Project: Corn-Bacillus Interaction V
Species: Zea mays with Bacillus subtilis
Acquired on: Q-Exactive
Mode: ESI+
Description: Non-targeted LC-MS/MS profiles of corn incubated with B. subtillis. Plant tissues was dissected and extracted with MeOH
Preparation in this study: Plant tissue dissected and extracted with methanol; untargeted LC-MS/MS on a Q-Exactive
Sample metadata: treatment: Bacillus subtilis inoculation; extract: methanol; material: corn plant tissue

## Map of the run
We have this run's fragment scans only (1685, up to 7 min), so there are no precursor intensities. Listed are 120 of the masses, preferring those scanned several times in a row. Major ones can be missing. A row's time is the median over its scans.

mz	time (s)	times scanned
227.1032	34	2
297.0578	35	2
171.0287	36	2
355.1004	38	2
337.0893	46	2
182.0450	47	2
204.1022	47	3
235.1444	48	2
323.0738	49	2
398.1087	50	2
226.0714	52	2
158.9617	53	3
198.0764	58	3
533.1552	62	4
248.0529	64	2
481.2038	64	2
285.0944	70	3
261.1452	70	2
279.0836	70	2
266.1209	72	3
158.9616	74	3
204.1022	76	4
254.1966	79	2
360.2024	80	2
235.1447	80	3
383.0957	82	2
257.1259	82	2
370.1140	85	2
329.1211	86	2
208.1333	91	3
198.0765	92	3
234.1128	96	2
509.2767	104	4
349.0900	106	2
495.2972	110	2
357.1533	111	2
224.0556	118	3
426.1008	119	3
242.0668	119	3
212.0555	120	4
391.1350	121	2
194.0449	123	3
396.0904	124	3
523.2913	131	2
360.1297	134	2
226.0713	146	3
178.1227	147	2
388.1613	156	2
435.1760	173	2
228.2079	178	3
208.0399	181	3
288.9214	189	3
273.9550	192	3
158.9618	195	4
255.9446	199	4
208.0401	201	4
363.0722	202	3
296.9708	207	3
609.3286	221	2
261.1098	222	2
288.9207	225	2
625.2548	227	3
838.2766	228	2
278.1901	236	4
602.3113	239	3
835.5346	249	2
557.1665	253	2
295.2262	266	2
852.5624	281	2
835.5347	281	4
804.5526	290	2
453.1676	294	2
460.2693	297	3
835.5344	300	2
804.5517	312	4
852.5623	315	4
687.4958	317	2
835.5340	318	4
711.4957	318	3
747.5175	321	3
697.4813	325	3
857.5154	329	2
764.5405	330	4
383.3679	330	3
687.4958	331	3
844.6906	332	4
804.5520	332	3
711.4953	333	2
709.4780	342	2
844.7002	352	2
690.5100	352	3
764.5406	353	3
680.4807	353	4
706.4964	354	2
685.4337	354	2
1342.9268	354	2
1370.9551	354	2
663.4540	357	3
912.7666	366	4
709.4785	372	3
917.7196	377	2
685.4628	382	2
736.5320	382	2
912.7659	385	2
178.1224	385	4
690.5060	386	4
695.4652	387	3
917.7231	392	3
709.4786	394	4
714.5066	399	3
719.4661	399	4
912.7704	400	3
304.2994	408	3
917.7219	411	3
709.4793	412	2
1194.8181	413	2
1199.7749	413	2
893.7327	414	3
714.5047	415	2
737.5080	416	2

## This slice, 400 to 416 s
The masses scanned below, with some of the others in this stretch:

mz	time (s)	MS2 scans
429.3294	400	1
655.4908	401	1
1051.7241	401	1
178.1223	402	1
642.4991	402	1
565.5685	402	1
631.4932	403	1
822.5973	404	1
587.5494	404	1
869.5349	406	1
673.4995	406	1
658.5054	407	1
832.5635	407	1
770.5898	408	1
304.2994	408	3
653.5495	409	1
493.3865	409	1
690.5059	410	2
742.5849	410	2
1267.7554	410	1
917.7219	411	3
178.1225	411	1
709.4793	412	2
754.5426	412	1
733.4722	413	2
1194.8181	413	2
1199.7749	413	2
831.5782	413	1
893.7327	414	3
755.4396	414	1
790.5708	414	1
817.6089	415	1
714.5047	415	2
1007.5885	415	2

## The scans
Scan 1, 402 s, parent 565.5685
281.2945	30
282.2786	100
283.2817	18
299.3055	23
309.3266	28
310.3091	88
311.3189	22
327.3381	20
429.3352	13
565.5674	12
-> [M+H]+ of C36H72N2O2; probably N-[2-(hexadecanoylamino)ethyl]octadecanamide, CCCCCCCCCCCCCCCCCC(=O)NCCNC(=O)CCCCCCCCCCCCCCC or a near isomer. Confidence 0.73. Likely class: Fatty Acyls.
Peak assignments:
  281.2945 C18H37N2+
  282.2786 C18H36NO+
  299.3055 C18H39N2O+
  309.3266 C20H41N2+
  310.3091 C20H40NO+
  327.3381 C20H43N2O+
  565.5674 C36H73N2O2+ precursor

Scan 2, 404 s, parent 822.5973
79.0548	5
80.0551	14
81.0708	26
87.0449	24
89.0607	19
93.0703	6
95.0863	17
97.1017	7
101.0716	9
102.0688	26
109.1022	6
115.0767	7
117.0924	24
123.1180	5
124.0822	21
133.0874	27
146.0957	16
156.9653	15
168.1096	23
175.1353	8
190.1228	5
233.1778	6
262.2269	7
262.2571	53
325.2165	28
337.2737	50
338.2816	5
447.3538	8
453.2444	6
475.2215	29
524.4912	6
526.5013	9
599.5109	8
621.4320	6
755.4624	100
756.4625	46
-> Fragments with one fitting formula: 146.0957 C10H12N+, 109.1022 C8H13+, 101.0716 C4H9N2O+, 97.1017 C7H13+, 95.0863 C7H11+, 93.0703 C7H9+, 89.0607 C4H9O2+, 87.0449 C4H7O2+, 81.0708 C6H9+, 79.0548 C6H7+. Commonly read as 89.0607 (polyethylene glycol unit), though other structures fit.

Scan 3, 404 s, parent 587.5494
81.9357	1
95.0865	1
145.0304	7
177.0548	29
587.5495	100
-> Appears at about the same time as scan 1, and the two masses fit one molecule, C36H72N2O2, as [M+H]+ there and [M+Na]+ here. That would make the ion C36H72N2NaO2+.

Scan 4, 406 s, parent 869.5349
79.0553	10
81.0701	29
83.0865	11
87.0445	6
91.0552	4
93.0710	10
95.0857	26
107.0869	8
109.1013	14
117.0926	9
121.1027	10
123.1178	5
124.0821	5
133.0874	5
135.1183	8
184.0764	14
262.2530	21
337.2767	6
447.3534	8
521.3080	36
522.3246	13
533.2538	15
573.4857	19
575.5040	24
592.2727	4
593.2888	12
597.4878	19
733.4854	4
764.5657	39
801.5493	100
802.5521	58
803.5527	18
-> Fragments with one fitting formula: 109.1013 C8H13+, 95.0857 C7H11+, 87.0445 C4H7O2+, 83.0865 C6H11+, 81.0701 C6H9+.

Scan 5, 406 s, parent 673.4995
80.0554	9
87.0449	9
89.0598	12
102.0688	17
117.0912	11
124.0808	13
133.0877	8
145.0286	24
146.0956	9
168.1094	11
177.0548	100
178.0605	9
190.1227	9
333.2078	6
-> Fragments with one fitting formula: 89.0598 C4H9O2+, 87.0449 C4H7O2+.

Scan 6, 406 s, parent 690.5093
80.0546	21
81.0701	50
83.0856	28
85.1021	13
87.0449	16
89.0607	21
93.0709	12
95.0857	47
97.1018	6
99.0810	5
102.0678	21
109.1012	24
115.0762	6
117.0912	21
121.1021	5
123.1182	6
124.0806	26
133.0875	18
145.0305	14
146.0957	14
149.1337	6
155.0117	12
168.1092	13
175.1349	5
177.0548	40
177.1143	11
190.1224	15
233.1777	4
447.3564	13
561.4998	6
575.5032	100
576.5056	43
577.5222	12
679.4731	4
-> Composition C37H73NO8P+; not identified further. Confidence 0.96. Likely class: Glycerophospholipids.
Peak assignments:
  81.0701 C6H9+
  83.0856 C6H11+
  85.1021 C6H13+
  87.0449 C4H7O2+
  93.0709 C7H9+
  95.0857 C7H11+
  97.1018 C7H13+
  99.0810 C6H11O+
  109.1012 C8H13+
  115.0762 C6H11O2+
  117.0912 C6H13O2+
  121.1021 C9H13+
  177.0548 C10H9O3+
  190.1224 C12H16NO+
  561.4998 C33H70O4P+

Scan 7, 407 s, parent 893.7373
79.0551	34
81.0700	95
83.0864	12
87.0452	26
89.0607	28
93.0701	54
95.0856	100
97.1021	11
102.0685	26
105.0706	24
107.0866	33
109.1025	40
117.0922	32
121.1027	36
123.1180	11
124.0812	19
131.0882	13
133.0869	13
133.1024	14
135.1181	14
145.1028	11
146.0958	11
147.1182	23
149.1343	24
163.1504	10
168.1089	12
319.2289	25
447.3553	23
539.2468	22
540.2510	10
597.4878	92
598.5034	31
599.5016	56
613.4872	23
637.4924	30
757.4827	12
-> Composition C57H98NO6+; not identified further. Confidence 0.94. Likely class: Glycerolipids. What was isolated is the M+1 isotope of that ion.

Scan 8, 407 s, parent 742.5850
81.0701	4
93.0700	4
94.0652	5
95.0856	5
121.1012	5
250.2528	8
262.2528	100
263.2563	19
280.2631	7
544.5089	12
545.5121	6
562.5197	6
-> Lipid HexCer 36:2;O3 (C42H79NO9, [M+H]+); chains and positions are not fixed. Confidence 0.97.
Peak assignments:
  81.0701 C6H9+
  93.0700 C7H9+
  94.0652 C6H8N+
  95.0856 C7H11+
  121.1012 C9H13+
  250.2528 C17H32N+
  262.2528 C18H32N+
  280.2631 C18H34NO+
  544.5089 C36H66NO2+
  562.5197 C36H68NO3+

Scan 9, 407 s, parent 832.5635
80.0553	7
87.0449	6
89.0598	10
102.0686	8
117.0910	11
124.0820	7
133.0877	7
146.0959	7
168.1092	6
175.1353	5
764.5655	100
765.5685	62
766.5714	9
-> Fragments with one fitting formula: 146.0959 C10H12N+, 89.0598 C4H9O2+, 87.0449 C4H7O2+.

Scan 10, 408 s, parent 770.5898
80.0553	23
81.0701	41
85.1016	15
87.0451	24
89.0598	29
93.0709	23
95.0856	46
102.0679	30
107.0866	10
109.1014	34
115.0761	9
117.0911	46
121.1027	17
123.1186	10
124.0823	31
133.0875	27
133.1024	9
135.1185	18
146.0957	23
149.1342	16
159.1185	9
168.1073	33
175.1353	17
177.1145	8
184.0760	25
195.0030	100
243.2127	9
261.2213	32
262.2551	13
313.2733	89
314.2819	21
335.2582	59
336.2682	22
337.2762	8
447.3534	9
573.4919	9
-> Fragments with one fitting formula: 146.0957 C10H12N+, 115.0761 C6H11O2+, 109.1014 C8H13+, 107.0866 C8H11+, 95.0856 C7H11+, 93.0709 C7H9+, 89.0598 C4H9O2+, 87.0451 C4H7O2+, 85.1016 C6H13+, 81.0701 C6H9+. Commonly read as 89.0598 (polyethylene glycol unit), though other structures fit.

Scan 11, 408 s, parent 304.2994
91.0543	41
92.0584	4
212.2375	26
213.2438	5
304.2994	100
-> [M]+ of C21H38N: Benzododecinium, CCCCCCCCCCCC[N+](C)(C)Cc1ccccc1, or an isomer much like it. Confidence 0.95. Likely class: Benzene and substituted derivatives.
Peak assignments:
  91.0543 C7H7+
  212.2375 C14H30N+
  304.2994 C21H38N+ precursor

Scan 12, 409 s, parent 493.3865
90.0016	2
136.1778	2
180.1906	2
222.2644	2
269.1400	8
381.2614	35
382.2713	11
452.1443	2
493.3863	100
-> C28H54NaO5+; most likely C28H54O5 as [M+Na]+. No structure assigned. Confidence 0.82.
Possible structures for C28H54O5 [M+Na]+ (probability):
  0.21 2-ethylhexyl 6-[6-(2-ethylhexoxy)-6-oxohexoxy]hexanoate, CCCCC(CC)COC(=O)CCCCCOCCCCCC(=O)OCC(CC)CCCC
  0.03 CCCCC(CC)COC(=O)CC(OCC(CC)CCCC)C(=O)OCC(CC)CCCC (in silico)
  0.76 other
Peak assignments:
  381.2614 C20H38NaO5+
  493.3863 C28H54NaO5+ precursor

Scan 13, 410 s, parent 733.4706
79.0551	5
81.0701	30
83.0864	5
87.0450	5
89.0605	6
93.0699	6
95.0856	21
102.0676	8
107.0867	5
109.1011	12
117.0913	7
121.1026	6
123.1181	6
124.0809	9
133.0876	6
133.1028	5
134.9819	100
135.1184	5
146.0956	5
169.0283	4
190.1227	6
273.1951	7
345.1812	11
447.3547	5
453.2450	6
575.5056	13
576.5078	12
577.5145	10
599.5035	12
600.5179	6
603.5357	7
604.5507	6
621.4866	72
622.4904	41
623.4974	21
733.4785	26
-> Fragments with one fitting formula: 117.0913 C6H13O2+, 109.1011 C8H13+, 95.0856 C7H11+, 93.0699 C7H9+, 89.0605 C4H9O2+, 87.0450 C4H7O2+, 83.0864 C6H11+, 81.0701 C6H9+, 79.0551 C6H7+.

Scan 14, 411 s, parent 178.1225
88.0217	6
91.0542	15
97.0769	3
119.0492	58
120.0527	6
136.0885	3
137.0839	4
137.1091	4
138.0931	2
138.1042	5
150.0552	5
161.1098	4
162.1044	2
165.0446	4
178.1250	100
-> Precursor loses C3H9N to 119.0492. Formula candidates: C11H16NO+ 0.57. The first would be C11H15NO as [M+H]+. Under C11H16NO+: assigned ions: 119.0492 C8H7O+, 91.0542 C7H7+.

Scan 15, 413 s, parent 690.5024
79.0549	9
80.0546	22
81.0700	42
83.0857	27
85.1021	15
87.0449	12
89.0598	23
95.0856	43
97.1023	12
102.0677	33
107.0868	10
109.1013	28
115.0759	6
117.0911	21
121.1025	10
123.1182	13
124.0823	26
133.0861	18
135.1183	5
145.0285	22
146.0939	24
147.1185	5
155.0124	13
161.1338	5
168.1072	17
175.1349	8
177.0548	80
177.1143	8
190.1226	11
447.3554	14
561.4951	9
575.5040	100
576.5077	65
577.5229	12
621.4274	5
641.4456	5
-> Composition C37H73NO8P+; not identified further. Confidence 0.96. Likely class: Glycerophospholipids.
Peak assignments:
  79.0549 C6H7+
  81.0700 C6H9+
  83.0857 C6H11+
  85.1021 C6H13+
  87.0449 C4H7O2+
  95.0856 C7H11+
  109.1013 C8H13+
  115.0759 C6H11O2+
  117.0911 C6H13O2+
  145.0285 C9H5O2+
  177.0548 C10H9O3+
  190.1226 C12H16NO+

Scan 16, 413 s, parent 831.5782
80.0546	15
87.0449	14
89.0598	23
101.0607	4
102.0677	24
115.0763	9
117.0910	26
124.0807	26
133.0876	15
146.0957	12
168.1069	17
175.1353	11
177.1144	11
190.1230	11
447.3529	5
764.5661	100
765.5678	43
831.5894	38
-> Fragments with one fitting formula: 146.0957 C10H12N+, 115.0763 C6H11O2+, 89.0598 C4H9O2+, 87.0449 C4H7O2+. Commonly read as 89.0598 (polyethylene glycol unit), though other structures fit.

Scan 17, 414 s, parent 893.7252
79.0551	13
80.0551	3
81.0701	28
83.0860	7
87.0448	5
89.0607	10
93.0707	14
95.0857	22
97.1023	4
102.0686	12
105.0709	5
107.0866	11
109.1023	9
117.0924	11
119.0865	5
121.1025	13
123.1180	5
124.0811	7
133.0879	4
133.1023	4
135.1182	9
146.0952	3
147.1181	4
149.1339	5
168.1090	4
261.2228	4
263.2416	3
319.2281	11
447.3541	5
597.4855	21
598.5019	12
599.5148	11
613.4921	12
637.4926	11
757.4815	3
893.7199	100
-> Fragments with one fitting formula: 133.1023 C10H13+, 119.0865 C9H11+, 107.0866 C8H11+, 105.0709 C8H9+, 95.0857 C7H11+, 93.0707 C7H9+, 89.0607 C4H9O2+, 87.0448 C4H7O2+, 83.0860 C6H11+, 81.0701 C6H9+, 79.0551 C6H7+. Commonly read as 89.0607 (polyethylene glycol unit), though other structures fit.

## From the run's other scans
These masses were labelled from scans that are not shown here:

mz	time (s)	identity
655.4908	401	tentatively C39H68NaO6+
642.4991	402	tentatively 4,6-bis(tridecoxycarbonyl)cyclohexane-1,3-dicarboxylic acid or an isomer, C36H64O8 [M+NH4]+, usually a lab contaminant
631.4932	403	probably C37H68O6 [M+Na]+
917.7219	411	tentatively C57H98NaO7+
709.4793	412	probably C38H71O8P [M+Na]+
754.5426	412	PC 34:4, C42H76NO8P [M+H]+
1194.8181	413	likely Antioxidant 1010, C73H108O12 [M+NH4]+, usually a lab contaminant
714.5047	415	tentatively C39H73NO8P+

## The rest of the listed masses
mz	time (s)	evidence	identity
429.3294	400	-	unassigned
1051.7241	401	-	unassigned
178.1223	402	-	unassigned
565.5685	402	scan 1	likely N-[2-(hexadecanoylamino)ethyl]octadecanamide or an isomer, C36H72N2O2 [M+H]+, usually a lab contaminant
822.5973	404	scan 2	unassigned
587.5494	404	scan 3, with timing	probably [M+Na]+ of the molecule that gives 565.5685 (likely N-[2-(hexadecanoylamino)ethyl]octadecanamide or an isomer), usually a lab contaminant
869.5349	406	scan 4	unassigned
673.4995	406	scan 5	unassigned
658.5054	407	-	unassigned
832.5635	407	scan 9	unassigned
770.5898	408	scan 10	unassigned
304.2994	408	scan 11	Benzododecinium or an isomer, C21H38N [M]+, usually a lab contaminant
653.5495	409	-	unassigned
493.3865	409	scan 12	probably C28H54O5 [M+Na]+
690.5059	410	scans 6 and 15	C37H73NO8P+
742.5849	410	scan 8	HexCer 36:2;O3, C42H79NO9 [M+H]+
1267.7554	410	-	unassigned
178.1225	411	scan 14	unassigned
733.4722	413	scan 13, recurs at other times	unassigned (perhaps background, or a peak's tail)
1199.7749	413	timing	probably [M+Na]+ of the molecule that gives 1194.8181 (likely Antioxidant 1010), usually a lab contaminant
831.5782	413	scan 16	unassigned
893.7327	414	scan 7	perhaps an isotope peak of C57H98NO6+
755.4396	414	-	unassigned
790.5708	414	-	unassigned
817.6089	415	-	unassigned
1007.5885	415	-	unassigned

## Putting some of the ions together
- At 402 s, 2 masses probably come from one molecule, likely N-[2-(hexadecanoylamino)ethyl]octadecanamide or an isomer (C36H72N2O2), usually a lab contaminant: 565.5685 [M+H]+ and 587.5494 [M+Na]+.
- At 413 s, 2 masses probably come from one molecule, likely Antioxidant 1010 (C73H108O12), usually a lab contaminant: 1194.8181 [M+NH4]+ and 1199.7749 [M+Na]+.